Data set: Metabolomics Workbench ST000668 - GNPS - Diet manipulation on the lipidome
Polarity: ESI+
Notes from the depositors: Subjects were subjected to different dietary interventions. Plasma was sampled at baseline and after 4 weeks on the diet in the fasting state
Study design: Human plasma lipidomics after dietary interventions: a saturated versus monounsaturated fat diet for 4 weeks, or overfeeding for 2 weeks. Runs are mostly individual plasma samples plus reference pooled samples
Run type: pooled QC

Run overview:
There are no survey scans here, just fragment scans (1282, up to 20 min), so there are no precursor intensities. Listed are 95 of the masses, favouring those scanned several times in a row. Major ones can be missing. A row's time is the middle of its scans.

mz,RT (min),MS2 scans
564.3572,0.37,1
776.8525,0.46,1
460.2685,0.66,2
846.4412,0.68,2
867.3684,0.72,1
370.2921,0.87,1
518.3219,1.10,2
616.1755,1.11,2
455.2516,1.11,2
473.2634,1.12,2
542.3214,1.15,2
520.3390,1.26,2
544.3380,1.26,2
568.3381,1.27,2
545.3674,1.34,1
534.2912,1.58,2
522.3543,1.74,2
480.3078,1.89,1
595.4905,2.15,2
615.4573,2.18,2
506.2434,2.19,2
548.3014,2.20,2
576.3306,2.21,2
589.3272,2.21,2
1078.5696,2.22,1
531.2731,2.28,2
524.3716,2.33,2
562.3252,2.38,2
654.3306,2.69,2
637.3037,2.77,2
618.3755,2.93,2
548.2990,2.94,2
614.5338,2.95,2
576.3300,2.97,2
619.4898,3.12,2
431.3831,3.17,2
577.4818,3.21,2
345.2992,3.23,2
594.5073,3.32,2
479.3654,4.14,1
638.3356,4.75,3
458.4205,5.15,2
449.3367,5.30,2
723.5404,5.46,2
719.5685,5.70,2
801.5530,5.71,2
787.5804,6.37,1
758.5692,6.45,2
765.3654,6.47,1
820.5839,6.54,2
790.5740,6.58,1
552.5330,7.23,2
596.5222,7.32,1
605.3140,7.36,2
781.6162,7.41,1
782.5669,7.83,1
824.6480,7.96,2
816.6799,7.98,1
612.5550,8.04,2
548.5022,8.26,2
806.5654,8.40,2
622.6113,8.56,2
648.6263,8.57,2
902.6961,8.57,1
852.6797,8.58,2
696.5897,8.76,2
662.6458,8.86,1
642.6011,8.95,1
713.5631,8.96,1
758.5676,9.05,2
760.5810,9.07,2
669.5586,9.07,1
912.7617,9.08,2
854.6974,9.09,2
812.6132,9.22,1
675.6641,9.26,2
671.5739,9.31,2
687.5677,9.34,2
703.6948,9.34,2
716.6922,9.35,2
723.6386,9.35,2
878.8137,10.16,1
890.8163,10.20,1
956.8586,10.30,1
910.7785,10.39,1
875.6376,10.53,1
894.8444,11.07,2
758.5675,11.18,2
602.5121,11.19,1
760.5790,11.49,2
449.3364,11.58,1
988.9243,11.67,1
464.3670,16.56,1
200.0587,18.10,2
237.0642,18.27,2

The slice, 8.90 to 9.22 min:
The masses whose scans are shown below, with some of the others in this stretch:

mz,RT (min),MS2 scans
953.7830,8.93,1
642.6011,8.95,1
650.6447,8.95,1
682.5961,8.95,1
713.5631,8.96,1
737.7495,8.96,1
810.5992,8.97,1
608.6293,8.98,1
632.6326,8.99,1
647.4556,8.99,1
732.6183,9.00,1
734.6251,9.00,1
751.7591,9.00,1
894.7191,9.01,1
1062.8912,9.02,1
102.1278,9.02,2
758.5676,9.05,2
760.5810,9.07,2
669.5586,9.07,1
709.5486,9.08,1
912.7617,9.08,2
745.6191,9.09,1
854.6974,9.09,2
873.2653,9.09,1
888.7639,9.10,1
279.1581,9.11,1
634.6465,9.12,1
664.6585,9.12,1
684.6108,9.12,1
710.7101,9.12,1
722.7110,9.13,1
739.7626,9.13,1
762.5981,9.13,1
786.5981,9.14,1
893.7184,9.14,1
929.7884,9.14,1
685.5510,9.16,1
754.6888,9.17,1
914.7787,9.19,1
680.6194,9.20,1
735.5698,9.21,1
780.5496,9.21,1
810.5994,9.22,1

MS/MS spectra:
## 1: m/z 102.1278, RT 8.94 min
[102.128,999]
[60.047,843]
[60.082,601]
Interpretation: Best ion formula, uncertain: C6H16N+. Much of the strong signal is not assigned to this ion.

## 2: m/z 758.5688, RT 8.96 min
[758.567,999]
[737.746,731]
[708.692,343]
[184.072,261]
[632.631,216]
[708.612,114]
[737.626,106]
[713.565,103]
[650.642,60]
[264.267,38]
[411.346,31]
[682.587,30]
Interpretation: Ion C42H81NO8P+, likely [M+H]+ of C42H80NO8P; structure open. Much of the strong signal is not assigned to this ion.

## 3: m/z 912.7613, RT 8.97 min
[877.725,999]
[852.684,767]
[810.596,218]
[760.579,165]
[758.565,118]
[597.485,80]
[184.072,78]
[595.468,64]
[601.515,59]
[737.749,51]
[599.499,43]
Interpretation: Best ion formula, uncertain: C57H102NO7+.
Peak formulas, by exact mass:
- m/z 595.468 C39H63O4+
- m/z 597.485 C39H65O4+
- m/z 599.499 C39H67O4+
- m/z 601.515 C39H69O4+
- m/z 737.749 C52H97O+
- m/z 852.684 C54H92O7+•
- m/z 877.725 C57H97O6+ (H2O + NH3 lost)

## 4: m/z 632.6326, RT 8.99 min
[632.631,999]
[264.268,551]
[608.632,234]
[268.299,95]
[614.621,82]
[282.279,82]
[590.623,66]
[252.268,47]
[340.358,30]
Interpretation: Composition C42H82NO2+; not identified further. Likely class: Sphingolipids.
Peak formulas, by exact mass:
- m/z 252.268 C17H34N+
- m/z 264.268 C18H34N+
- m/z 268.299 C18H38N+
- m/z 282.279 C18H36NO+
- m/z 340.358 C22H46NO+
- m/z 590.623 C40H80NO+ (C2H2O lost)
- m/z 614.621 C42H80NO+ (H2O lost)
- m/z 632.631 C42H82NO2+ (precursor)

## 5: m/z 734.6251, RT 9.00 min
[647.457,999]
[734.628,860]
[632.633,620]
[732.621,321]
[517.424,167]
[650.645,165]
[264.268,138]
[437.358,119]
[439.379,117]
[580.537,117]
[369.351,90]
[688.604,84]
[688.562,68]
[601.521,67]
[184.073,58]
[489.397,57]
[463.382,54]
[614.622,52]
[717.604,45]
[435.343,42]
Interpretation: Best ion formula, uncertain: C45H84NO6+.

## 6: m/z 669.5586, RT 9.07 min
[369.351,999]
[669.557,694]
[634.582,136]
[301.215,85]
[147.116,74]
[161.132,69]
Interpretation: [M+H]+ of C47H72O2; a weak lead is CC(C=CC1=C(C)CCCC1(C)C)=CC=CC(C)=CC(=O)OC1CCC2(C)C(=CCC3C2CCC2(C)C(C(C)CCCC(C)C)CCC32)C1 or something close to it.
Possible structures for C47H72O2 [M+H]+ (probability):
- CC(C=CC1=C(C)CCCC1(C)C)=CC=CC(C)=CC(=O)OC1CCC2(C)C(=CCC3C2CCC2(C)C(C(C)CCCC(C)C)CCC32)C1: 26%
- CC(C=CC1=C(C)CCCC1(C)C)=CC=CC(C)=CC(=O)OC1CCC2(C)C(=CCC3C4CC(C(C)CCCC(C)C)CC4(C)CCC32)C1: 11%
- not listed: 63%
Peak formulas, by exact mass:
- m/z 147.116 C11H15+
- m/z 161.132 C12H17+
- m/z 301.215 C20H29O2+
- m/z 369.351 C27H45+
- m/z 669.557 C47H73O2+ (precursor)

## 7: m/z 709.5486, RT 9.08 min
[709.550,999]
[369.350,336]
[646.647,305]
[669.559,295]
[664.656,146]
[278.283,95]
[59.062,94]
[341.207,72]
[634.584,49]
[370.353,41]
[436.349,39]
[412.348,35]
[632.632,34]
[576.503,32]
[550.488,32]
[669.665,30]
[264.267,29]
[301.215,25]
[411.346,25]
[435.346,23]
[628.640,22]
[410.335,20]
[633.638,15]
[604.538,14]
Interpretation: Best ion formula, uncertain: C47H74NaO3+. Another ion of the same compound would help confirm this.

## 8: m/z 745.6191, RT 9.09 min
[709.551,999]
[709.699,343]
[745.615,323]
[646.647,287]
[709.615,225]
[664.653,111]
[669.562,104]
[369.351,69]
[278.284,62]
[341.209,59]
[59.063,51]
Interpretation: Best ion formula, uncertain: C42H86N2O6P+. A better scan would help confirm this. Much of the strong signal is not assigned to this ion.

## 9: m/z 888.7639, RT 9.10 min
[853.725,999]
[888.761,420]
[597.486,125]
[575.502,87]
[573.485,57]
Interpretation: Ion C55H102NO7+, likely [M+NH4]+ of C55H98O7; structure open. Likely class: Glycerolipids.
Peak formulas, by exact mass:
- m/z 573.485 C37H65O4+
- m/z 575.502 C37H67O4+
- m/z 853.725 C55H97O6+ (H2O + NH3 lost)
- m/z 888.761 C55H102NO7+ (precursor)

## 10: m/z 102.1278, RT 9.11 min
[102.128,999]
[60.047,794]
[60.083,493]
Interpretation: Best ion formula, uncertain: C6H16N+.

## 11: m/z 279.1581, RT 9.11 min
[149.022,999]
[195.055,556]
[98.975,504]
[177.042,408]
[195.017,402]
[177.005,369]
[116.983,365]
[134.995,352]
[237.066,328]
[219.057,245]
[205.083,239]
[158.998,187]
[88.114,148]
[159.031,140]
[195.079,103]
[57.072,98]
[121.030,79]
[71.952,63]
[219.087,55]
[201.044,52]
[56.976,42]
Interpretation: Composition C16H23O4+; not identified further. Much of the strong signal is not assigned to this ion.

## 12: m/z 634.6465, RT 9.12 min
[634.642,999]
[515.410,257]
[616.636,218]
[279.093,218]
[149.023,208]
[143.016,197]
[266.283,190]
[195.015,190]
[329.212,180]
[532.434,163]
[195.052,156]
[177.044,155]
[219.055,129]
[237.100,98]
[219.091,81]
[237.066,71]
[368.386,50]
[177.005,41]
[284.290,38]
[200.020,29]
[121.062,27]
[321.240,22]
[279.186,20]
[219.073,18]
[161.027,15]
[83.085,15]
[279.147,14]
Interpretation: Neutral losses: H2O to 616.636. Small ions: 83.085 C6H11+.

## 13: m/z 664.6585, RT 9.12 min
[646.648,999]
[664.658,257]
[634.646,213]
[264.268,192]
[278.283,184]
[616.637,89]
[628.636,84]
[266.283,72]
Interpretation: Composition C43H86NO3+; not identified further. Likely class: Sphingolipids.
Peak formulas, by exact mass:
- m/z 264.268 C18H34N+
- m/z 266.283 C18H36N+
- m/z 278.283 C19H36N+
- m/z 616.637 C42H82NO+ (CH4O2 lost)
- m/z 628.636 C43H82NO+ (2 H2O lost)
- m/z 634.646 C42H84NO2+ (CH2O lost)
- m/z 646.648 C43H84NO2+ (H2O lost)
- m/z 664.658 C43H86NO3+ (precursor)

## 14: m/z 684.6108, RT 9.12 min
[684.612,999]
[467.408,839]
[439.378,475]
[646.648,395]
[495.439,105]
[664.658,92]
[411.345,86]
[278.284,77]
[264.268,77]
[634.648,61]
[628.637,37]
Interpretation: [M+NH4]+ of TG 38:0, C41H78O6 (rule-based lipid annotation).
Peak formulas, by exact mass:
- m/z 264.268 C18H34N+
- m/z 278.284 C19H36N+
- m/z 411.345 C25H47O4+
- m/z 439.378 C27H51O4+
- m/z 467.408 C29H55O4+
- m/z 495.439 C31H59O4+
- m/z 684.612 C41H82NO6+ (precursor)

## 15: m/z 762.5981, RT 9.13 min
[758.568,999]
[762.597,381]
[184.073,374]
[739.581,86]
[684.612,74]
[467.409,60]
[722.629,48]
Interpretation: Best ion formula, uncertain: C42H85NO8P+. Much of the strong signal is not assigned to this ion.

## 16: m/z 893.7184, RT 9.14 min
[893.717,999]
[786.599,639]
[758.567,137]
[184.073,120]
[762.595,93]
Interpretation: Comes out with scan 9, and together they fit one molecule, C55H98O7, as [M+NH4]+ there and [M+Na]+ here. So this ion is probably C55H98NaO7+.

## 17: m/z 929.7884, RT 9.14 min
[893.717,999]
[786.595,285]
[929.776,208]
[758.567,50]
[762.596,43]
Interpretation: Composition C57H105N2O7+; not identified further. Another ion of the same compound would help confirm this. Much of the strong signal is not assigned to this ion.

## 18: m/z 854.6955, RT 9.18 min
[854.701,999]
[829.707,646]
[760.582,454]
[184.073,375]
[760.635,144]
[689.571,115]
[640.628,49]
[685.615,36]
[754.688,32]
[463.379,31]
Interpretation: [M+H]+ of PC O-42:3, C50H96NO7P (rule-based lipid annotation).
Peak formulas, by exact mass:
- m/z 184.073 C5H15NO4P+
- m/z 463.379 C29H51O4+
- m/z 685.615 C45H81O4+
- m/z 760.635 C47H87NO4P+
- m/z 854.701 C50H97NO7P+ (precursor)

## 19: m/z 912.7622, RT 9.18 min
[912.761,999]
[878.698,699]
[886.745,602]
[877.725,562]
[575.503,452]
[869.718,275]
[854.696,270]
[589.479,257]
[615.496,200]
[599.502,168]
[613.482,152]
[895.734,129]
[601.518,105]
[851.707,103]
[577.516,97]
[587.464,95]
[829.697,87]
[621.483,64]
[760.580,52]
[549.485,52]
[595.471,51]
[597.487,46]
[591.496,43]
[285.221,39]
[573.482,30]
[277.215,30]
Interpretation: Best ion formula, uncertain: C57H102NO7+. A better scan would help confirm this.
Peak formulas, by exact mass:
- m/z 277.215 C18H29O2+
- m/z 285.221 C20H29O+
- m/z 549.485 C35H65O4+
- m/z 575.503 C37H67O4+
- m/z 577.516 C37H69O4+
- m/z 587.464 C37H63O5+
- m/z 589.479 C37H65O5+
- m/z 591.496 C37H67O5+
- m/z 595.471 C39H63O4+
- m/z 597.487 C39H65O4+
- m/z 599.502 C39H67O4+
- m/z 601.518 C39H69O4+
- m/z 613.482 C39H65O5+
- m/z 615.496 C39H67O5+
- m/z 829.697 C55H91NO4+•
- m/z 851.707 C55H95O6+ (C2H7NO lost)
- m/z 854.696 C54H94O7+•
- m/z 869.718 C55H97O7+ (C2H5N lost)
- m/z 877.725 C57H97O6+ (H2O + NH3 lost)
- m/z 886.745 C55H100NO7+ (C2H2 lost)
- m/z 895.734 C57H99O7+ (NH3 lost)
- m/z 912.761 C57H102NO7+ (precursor)

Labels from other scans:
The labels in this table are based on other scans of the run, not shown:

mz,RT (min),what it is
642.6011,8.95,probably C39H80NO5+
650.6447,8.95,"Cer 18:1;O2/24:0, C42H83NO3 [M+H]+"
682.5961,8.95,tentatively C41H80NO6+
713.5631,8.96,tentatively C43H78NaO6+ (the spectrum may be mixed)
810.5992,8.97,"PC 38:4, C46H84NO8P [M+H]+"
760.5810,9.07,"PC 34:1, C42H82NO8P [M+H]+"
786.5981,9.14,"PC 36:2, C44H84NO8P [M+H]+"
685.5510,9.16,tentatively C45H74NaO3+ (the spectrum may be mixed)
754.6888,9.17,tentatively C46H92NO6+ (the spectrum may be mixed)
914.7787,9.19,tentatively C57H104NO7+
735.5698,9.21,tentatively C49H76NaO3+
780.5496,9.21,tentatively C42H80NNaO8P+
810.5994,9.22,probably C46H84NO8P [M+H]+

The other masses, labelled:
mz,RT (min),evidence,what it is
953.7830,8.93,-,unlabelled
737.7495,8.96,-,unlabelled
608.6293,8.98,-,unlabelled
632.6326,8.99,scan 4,C42H82NO2+
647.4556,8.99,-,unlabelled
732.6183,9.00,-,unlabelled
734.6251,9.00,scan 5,tentatively C45H84NO6+
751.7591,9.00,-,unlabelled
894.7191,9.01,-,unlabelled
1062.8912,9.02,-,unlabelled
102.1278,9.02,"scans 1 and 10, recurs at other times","tentatively C6H16N+ (the spectrum may be mixed) (perhaps background, or a peak's tail)"
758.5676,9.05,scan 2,probably C42H80NO8P [M+H]+ (the spectrum may be mixed)
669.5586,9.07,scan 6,"tentatively CC(C=CC1=C(C)CCCC1(C)C)=CC=CC(C)=CC(=O)OC1CCC2(C)C(=CCC3C2CCC2(C)C(C(C)CCCC(C)C)CCC32)C1 or an isomer, C47H72O2 [M+H]+"
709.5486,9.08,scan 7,tentatively C47H74NaO3+
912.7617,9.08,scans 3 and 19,tentatively C57H102NO7+
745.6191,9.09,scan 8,tentatively C42H86N2O6P+ (the spectrum may be mixed)
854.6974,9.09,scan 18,"PC O-42:3, C50H96NO7P [M+H]+"
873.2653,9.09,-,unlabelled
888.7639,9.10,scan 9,probably C55H98O7 [M+NH4]+
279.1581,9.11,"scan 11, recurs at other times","probably C16H23O4+ (the spectrum may be mixed) (perhaps background, or a peak's tail)"
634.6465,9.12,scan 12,unlabelled
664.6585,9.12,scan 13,C43H86NO3+
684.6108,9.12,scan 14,"TG 38:0, C41H78O6 [M+NH4]+"
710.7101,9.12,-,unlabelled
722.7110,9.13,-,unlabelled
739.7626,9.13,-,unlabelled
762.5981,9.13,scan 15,tentatively C42H85NO8P+ (the spectrum may be mixed)
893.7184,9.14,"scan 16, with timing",probably [M+Na]+ of the molecule that gives 888.7639 (C55H98O7)
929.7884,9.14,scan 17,probably C57H105N2O7+ (the spectrum may be mixed)
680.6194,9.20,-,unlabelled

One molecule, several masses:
- At 9.10 min, 2 masses probably come from one molecule, C55H98O7: 888.7639 [M+NH4]+ and 893.7184 [M+Na]+.